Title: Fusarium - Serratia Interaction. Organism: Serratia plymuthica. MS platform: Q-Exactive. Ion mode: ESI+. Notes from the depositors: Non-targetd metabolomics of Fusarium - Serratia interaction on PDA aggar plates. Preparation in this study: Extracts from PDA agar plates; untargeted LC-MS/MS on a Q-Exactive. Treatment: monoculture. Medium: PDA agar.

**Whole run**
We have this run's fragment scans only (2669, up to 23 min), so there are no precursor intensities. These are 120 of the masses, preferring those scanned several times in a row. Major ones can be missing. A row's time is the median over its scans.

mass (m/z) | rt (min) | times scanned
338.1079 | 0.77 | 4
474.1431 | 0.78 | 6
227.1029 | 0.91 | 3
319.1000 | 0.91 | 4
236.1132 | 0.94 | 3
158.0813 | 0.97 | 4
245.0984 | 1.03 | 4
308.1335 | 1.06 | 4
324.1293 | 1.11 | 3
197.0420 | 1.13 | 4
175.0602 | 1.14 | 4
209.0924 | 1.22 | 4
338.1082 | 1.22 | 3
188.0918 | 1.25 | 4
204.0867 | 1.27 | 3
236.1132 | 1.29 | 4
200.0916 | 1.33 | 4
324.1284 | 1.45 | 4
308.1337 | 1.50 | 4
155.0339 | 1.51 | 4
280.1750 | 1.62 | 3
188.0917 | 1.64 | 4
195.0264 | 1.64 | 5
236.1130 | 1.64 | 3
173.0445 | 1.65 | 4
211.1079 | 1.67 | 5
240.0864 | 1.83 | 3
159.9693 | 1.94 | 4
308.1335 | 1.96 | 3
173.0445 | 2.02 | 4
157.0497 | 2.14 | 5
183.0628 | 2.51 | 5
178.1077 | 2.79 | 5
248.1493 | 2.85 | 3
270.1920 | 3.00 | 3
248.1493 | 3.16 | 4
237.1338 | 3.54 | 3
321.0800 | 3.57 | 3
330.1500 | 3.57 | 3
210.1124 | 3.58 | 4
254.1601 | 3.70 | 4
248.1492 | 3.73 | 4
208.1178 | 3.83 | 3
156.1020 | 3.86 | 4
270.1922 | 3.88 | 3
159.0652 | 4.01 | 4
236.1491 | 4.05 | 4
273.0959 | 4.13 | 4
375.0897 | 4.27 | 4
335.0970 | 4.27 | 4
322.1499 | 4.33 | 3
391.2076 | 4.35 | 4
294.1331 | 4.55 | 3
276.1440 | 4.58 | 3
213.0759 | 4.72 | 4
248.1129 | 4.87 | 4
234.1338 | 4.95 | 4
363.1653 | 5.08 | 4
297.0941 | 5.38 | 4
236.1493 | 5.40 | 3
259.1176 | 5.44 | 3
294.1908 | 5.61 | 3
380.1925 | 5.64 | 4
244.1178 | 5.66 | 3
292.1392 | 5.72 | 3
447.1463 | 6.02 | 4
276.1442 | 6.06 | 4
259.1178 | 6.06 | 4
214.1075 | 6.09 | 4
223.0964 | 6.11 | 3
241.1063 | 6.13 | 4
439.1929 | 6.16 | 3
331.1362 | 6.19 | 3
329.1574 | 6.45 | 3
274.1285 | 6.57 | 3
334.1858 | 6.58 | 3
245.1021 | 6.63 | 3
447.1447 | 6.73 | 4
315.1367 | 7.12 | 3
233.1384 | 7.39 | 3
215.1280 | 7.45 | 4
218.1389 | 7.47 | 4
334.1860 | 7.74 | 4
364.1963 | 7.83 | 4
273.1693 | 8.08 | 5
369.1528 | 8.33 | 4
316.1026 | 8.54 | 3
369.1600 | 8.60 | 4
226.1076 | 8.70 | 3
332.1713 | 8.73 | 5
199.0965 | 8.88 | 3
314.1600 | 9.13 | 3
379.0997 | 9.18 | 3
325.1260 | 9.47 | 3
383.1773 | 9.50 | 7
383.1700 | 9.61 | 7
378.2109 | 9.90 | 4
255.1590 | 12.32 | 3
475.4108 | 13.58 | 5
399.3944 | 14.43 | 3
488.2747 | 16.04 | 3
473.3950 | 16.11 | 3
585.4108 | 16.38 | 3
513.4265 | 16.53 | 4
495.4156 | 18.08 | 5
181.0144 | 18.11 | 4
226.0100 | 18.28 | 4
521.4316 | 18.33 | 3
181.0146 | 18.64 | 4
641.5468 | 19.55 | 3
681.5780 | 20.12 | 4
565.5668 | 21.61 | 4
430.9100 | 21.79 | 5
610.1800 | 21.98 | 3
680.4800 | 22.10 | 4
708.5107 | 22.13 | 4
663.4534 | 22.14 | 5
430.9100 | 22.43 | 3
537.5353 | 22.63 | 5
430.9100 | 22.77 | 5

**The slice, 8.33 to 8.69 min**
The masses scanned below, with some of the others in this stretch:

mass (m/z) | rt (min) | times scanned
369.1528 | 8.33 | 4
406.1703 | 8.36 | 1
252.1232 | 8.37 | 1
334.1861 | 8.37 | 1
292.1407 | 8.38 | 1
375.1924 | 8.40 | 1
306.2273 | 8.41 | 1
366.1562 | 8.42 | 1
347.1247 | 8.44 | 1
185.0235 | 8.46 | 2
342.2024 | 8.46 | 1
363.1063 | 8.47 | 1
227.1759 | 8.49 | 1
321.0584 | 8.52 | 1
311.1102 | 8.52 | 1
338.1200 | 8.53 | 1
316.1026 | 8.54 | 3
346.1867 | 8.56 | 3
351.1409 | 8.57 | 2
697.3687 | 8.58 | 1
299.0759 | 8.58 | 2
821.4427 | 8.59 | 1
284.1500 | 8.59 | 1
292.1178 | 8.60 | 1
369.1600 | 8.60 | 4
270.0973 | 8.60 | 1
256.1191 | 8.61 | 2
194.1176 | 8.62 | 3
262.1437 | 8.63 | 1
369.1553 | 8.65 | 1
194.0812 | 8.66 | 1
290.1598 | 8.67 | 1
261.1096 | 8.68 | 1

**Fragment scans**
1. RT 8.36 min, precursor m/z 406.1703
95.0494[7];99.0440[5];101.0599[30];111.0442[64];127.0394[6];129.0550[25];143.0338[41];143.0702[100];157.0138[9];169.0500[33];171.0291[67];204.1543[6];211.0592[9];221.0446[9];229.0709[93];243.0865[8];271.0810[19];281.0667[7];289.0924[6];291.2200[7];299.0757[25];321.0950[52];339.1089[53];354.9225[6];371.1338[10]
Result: Likely formula C17H24O10 ([M+NH4]+, ion C17H28NO10+). Confidence 0.95.
Peak formulas, by exact mass:
  m/z 371.1338 C17H23O9+
  m/z 339.1089 C16H19O8+
  m/z 289.0924 C12H17O8+
  m/z 271.0810 C12H15O7+
  m/z 243.0865 C11H15O6+
  m/z 229.0709 C10H13O6+
  m/z 221.0446 C11H9O5+
  m/z 211.0592 C10H11O5+
  m/z 171.0291 C7H7O5+
  m/z 169.0500 C8H9O4+
  m/z 157.0138 C6H5O5+
  m/z 143.0702 C7H11O3+
  m/z 143.0338 C6H7O4+
  m/z 129.0550 C6H9O3+
  m/z 127.0394 C6H7O3+
  m/z 111.0442 C6H7O2+
  m/z 101.0599 C5H9O2+
  m/z 99.0440 C5H7O2+
  m/z 95.0494 C6H7O+

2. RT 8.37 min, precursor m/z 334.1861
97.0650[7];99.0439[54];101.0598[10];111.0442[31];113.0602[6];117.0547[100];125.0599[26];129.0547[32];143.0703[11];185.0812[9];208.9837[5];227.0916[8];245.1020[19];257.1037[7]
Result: Likely formula C15H24O7 ([M+NH4]+, ion C15H28NO7+). Confidence 0.84.
Peak formulas, by exact mass:
  m/z 245.1020 C11H17O6+
  m/z 185.0812 C9H13O4+
  m/z 143.0703 C7H11O3+
  m/z 129.0547 C6H9O3+
  m/z 125.0599 C7H9O2+
  m/z 117.0547 C5H9O3+
  m/z 113.0602 C6H9O2+
  m/z 111.0442 C6H7O2+
  m/z 101.0598 C5H9O2+
  m/z 99.0439 C5H7O2+
  m/z 97.0650 C6H9O+

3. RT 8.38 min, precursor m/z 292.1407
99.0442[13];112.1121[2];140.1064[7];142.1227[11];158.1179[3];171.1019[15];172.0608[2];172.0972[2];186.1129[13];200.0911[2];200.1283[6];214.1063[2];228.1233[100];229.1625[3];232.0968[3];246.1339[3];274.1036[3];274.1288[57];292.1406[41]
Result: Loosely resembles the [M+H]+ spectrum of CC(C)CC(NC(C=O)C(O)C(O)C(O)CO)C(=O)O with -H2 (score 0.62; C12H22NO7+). Tentative formulas, best first: C12H22NO7+, score 0.78. Top candidate: [M+H]+ of C12H21NO7. Assuming C12H22NO7+: assigned ions: 274.1288 C12H20NO6+, 228.1233 C11H18NO4+, 200.1283 C10H18NO3+, 186.1129 C9H16NO3+, 171.1019 C9H15O3+, 142.1227 C8H16NO+, 140.1064 C8H14NO+, 99.0442 C5H7O2+.

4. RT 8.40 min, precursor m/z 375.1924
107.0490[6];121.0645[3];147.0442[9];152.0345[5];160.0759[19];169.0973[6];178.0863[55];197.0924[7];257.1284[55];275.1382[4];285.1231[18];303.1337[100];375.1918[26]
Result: Tentative composition C20H27N2O5+. Confidence 0.71.
Peak formulas, by exact mass:
  m/z 375.1918 C20H27N2O5+ precursor
  m/z 303.1337 C16H19N2O4+
  m/z 285.1231 C16H17N2O3+
  m/z 257.1284 C15H17N2O2+
  m/z 197.0924 C9H13N2O3+
  m/z 178.0863 C10H12NO2+
  m/z 169.0973 C8H13N2O2+
  m/z 160.0759 C10H10NO+
  m/z 152.0345 C7H6NO3+
  m/z 147.0442 C9H7O2+
  m/z 107.0490 C7H7O+

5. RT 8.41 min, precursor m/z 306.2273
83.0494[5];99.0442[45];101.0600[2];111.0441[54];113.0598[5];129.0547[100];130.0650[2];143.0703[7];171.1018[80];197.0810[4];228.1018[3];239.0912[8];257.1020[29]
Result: Tentative formulas, best first: C15H32NO5+, score 0.34. By mass alone: 99.0442 C5H7O2+.

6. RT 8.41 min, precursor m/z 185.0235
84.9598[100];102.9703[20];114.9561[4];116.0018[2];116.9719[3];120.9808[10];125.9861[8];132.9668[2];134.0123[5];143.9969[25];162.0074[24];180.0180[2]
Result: Probably not a sample metabolite as such: calcium adduct ion, CaC5H9N2O3+. Confidence 0.93.

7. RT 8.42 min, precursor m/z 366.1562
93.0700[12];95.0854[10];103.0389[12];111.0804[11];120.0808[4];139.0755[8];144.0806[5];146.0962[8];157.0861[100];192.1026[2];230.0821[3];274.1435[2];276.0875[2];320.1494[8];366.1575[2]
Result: Tentative formulas, best first: C18H24NO7+, score 0.65. Assuming C18H24NO7+: assigned ions: 320.1494 C17H22NO5+, 157.0861 C8H13O3+, 146.0962 C10H12N+, 144.0806 C10H10N+, 139.0755 C8H11O2+, 120.0808 C8H10N+, 111.0804 C7H11O+, 103.0389 C4H7O3+, 95.0854 C7H11+, 93.0700 C7H9+.

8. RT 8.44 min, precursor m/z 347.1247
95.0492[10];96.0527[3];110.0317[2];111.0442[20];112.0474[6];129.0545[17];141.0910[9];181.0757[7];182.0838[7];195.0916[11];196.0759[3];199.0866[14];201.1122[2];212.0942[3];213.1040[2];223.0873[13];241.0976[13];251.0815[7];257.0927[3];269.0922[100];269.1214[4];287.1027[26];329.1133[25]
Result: Likely formula C17H18N2O6 ([M+H]+, ion C17H19N2O6+). Confidence 0.80.
Structure candidates for C17H18N2O6 [M+H]+, most likely first:
  COC(=O)C(O)C(O)c1cc2c([nH]c3ccccc32)c(C(O)CO)n1 (in silico): 0.12
  something else: 0.88
Peak formulas, by exact mass:
  m/z 329.1133 C17H17N2O5+
  m/z 287.1027 C15H15N2O4+
  m/z 269.0922 C15H13N2O3+
  m/z 251.0815 C15H11N2O2+
  m/z 241.0976 C14H13N2O2+
  m/z 223.0873 C14H11N2O+
  m/z 199.0866 C12H11N2O+
  m/z 195.0916 C13H11N2+
  m/z 181.0757 C12H9N2+
  m/z 141.0910 C8H13O2+
  m/z 129.0545 C6H9O3+
  m/z 111.0442 C6H7O2+
  m/z 95.0492 C6H7O+

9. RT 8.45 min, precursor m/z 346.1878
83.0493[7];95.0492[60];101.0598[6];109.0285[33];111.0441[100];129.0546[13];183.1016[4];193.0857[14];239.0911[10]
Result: Likely formula C16H24O7 ([M+NH4]+, ion C16H28NO7+). Confidence 0.75.
Peak formulas, by exact mass:
  m/z 183.1016 C10H15O3+
  m/z 129.0546 C6H9O3+
  m/z 111.0441 C6H7O2+
  m/z 109.0285 C6H5O2+
  m/z 101.0598 C5H9O2+
  m/z 95.0492 C6H7O+
  m/z 83.0493 C5H7O+

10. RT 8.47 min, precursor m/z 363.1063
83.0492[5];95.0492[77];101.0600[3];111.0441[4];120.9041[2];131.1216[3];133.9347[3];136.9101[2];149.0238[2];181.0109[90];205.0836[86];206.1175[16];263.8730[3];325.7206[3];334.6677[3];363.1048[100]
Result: Tentative formulas, best first: C12H20N4O7P+, score 0.10. By mass alone: 95.0492 C6H7O+, 83.0492 C5H7O+.

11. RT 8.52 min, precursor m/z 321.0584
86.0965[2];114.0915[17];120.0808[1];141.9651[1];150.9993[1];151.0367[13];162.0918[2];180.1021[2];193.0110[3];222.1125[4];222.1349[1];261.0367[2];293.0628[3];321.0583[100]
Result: Neutral losses: CO to 293.0628, C2H4O2 to 261.0367. By mass alone: 120.0808 C8H10N+, 114.0915 C6H12NO+, 86.0965 C5H12N+.

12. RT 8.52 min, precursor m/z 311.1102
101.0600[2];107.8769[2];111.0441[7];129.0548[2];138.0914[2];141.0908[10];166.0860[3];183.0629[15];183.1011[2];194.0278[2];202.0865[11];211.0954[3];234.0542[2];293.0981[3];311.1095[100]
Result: Tentative composition C13H20NaO7+. This scan alone may not settle the call. Confidence 0.81.
Peak formulas, by exact mass:
  m/z 311.1095 C13H20NaO7+ precursor
  m/z 293.0981 C13H18NaO6+
  m/z 211.0954 C11H15O4+
  m/z 183.1011 C10H15O3+
  m/z 183.0629 C7H12NaO4+
  m/z 141.0908 C8H13O2+
  m/z 129.0548 C6H9O3+
  m/z 111.0441 C6H7O2+
  m/z 101.0600 C5H9O2+

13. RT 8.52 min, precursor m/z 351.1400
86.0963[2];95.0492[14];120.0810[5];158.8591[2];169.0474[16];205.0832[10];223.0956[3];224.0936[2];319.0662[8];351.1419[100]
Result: Comes out with scan 9, and together they fit one molecule, C16H24O7, as [M+NH4]+ there and [M+Na]+ here. From this scan alone: Neutral losses: C6H10O4 to 205.0832. By mass alone: 120.0810 C8H10N+, 95.0492 C6H7O+, 86.0963 C5H12N+. Possible markers: 120.0810 (phenylalanine immonium).

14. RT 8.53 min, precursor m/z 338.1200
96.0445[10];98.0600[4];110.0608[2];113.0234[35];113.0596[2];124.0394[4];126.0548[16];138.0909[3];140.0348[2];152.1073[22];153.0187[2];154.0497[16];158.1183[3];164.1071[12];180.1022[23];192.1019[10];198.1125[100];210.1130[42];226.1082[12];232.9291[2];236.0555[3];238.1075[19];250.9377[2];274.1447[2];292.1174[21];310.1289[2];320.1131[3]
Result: Tentative formulas, best first: C14H21NNaO7+, score 0.20. By mass alone: 164.1071 C10H14NO+, 152.1073 C9H14NO+, 113.0234 C5H5O3+, 96.0445 C5H6NO+.

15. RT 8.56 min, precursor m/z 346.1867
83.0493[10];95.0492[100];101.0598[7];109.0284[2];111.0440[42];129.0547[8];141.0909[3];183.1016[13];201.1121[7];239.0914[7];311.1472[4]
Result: Likely formula C16H24O7 ([M+NH4]+, ion C16H28NO7+). Confidence 0.76.
Peak formulas, by exact mass:
  m/z 201.1121 C10H17O4+
  m/z 183.1016 C10H15O3+
  m/z 129.0547 C6H9O3+
  m/z 111.0440 C6H7O2+
  m/z 101.0598 C5H9O2+
  m/z 95.0492 C6H7O+
  m/z 83.0493 C5H7O+

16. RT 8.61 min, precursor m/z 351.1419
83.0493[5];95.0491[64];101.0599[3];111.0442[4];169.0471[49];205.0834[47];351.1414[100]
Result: Comes out with scan 9, and together they fit one molecule, C16H24O7, as [M+NH4]+ there and [M+Na]+ here. That would make the ion C16H24NaO7+.
Peak formulas, by exact mass:
  m/z 351.1414 C16H24NaO7+ precursor
  m/z 205.0834 C10H14NaO3+
  m/z 169.0471 C6H10NaO4+
  m/z 111.0442 C6H7O2+
  m/z 101.0599 C5H9O2+
  m/z 95.0491 C6H7O+
  m/z 83.0493 C5H7O+

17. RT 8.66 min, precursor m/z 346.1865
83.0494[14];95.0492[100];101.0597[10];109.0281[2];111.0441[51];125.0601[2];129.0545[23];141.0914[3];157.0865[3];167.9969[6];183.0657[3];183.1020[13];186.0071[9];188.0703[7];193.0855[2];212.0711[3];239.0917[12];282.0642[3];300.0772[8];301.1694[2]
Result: Likely formula C16H24O7 ([M+NH4]+, ion C16H28NO7+). Confidence 0.75.
Peak formulas, by exact mass:
  m/z 188.0703 C11H10NO2+
  m/z 183.1020 C10H15O3+
  m/z 129.0545 C6H9O3+
  m/z 111.0441 C6H7O2+
  m/z 101.0597 C5H9O2+
  m/z 95.0492 C6H7O+
  m/z 83.0494 C5H7O+

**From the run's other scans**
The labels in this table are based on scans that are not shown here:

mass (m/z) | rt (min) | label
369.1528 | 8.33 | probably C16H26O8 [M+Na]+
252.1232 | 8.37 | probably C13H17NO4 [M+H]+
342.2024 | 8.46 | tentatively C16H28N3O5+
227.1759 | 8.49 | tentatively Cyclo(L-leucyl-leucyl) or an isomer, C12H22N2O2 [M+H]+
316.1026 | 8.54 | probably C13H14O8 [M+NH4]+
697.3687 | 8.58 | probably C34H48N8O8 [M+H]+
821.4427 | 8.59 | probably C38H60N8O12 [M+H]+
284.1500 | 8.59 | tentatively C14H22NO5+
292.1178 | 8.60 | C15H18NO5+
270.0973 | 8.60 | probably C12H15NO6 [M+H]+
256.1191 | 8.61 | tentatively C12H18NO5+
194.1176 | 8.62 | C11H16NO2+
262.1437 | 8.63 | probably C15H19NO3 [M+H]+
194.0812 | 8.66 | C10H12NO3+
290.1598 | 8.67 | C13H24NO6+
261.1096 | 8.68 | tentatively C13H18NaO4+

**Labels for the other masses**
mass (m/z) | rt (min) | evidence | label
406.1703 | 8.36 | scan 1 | probably C17H24O10 [M+NH4]+
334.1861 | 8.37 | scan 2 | probably C15H24O7 [M+NH4]+
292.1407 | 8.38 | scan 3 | unknown
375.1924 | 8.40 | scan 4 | tentatively C20H27N2O5+
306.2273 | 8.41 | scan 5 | unknown
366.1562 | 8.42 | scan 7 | unknown
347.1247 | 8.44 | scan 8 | probably C17H18N2O6 [M+H]+
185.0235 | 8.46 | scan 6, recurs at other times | probably a calcium adduct ion (perhaps background, or a peak's tail)
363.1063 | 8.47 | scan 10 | unknown
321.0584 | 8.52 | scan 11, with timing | probably [M+Na]+ of the molecule that gives 316.1026 (C13H14O8)
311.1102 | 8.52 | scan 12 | tentatively C13H20NaO7+
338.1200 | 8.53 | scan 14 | unknown
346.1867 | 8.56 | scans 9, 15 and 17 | probably C16H24O7 [M+NH4]+
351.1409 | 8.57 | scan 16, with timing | probably [M+Na]+ of the molecule that gives 346.1867 (C16H24O7)
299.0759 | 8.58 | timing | probably [M+H]+ of the molecule that gives 316.1026 (C13H14O8)
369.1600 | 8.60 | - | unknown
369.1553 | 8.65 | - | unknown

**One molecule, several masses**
- At 8.54 min, 3 masses probably come from one molecule, C13H14O8: 316.1026 [M+NH4]+, 299.0759 [M+H]+ and 321.0584 [M+Na]+.
- At 8.56 min, 2 masses probably come from one molecule, C16H24O7: 346.1867 [M+NH4]+ and 351.1409 [M+Na]+.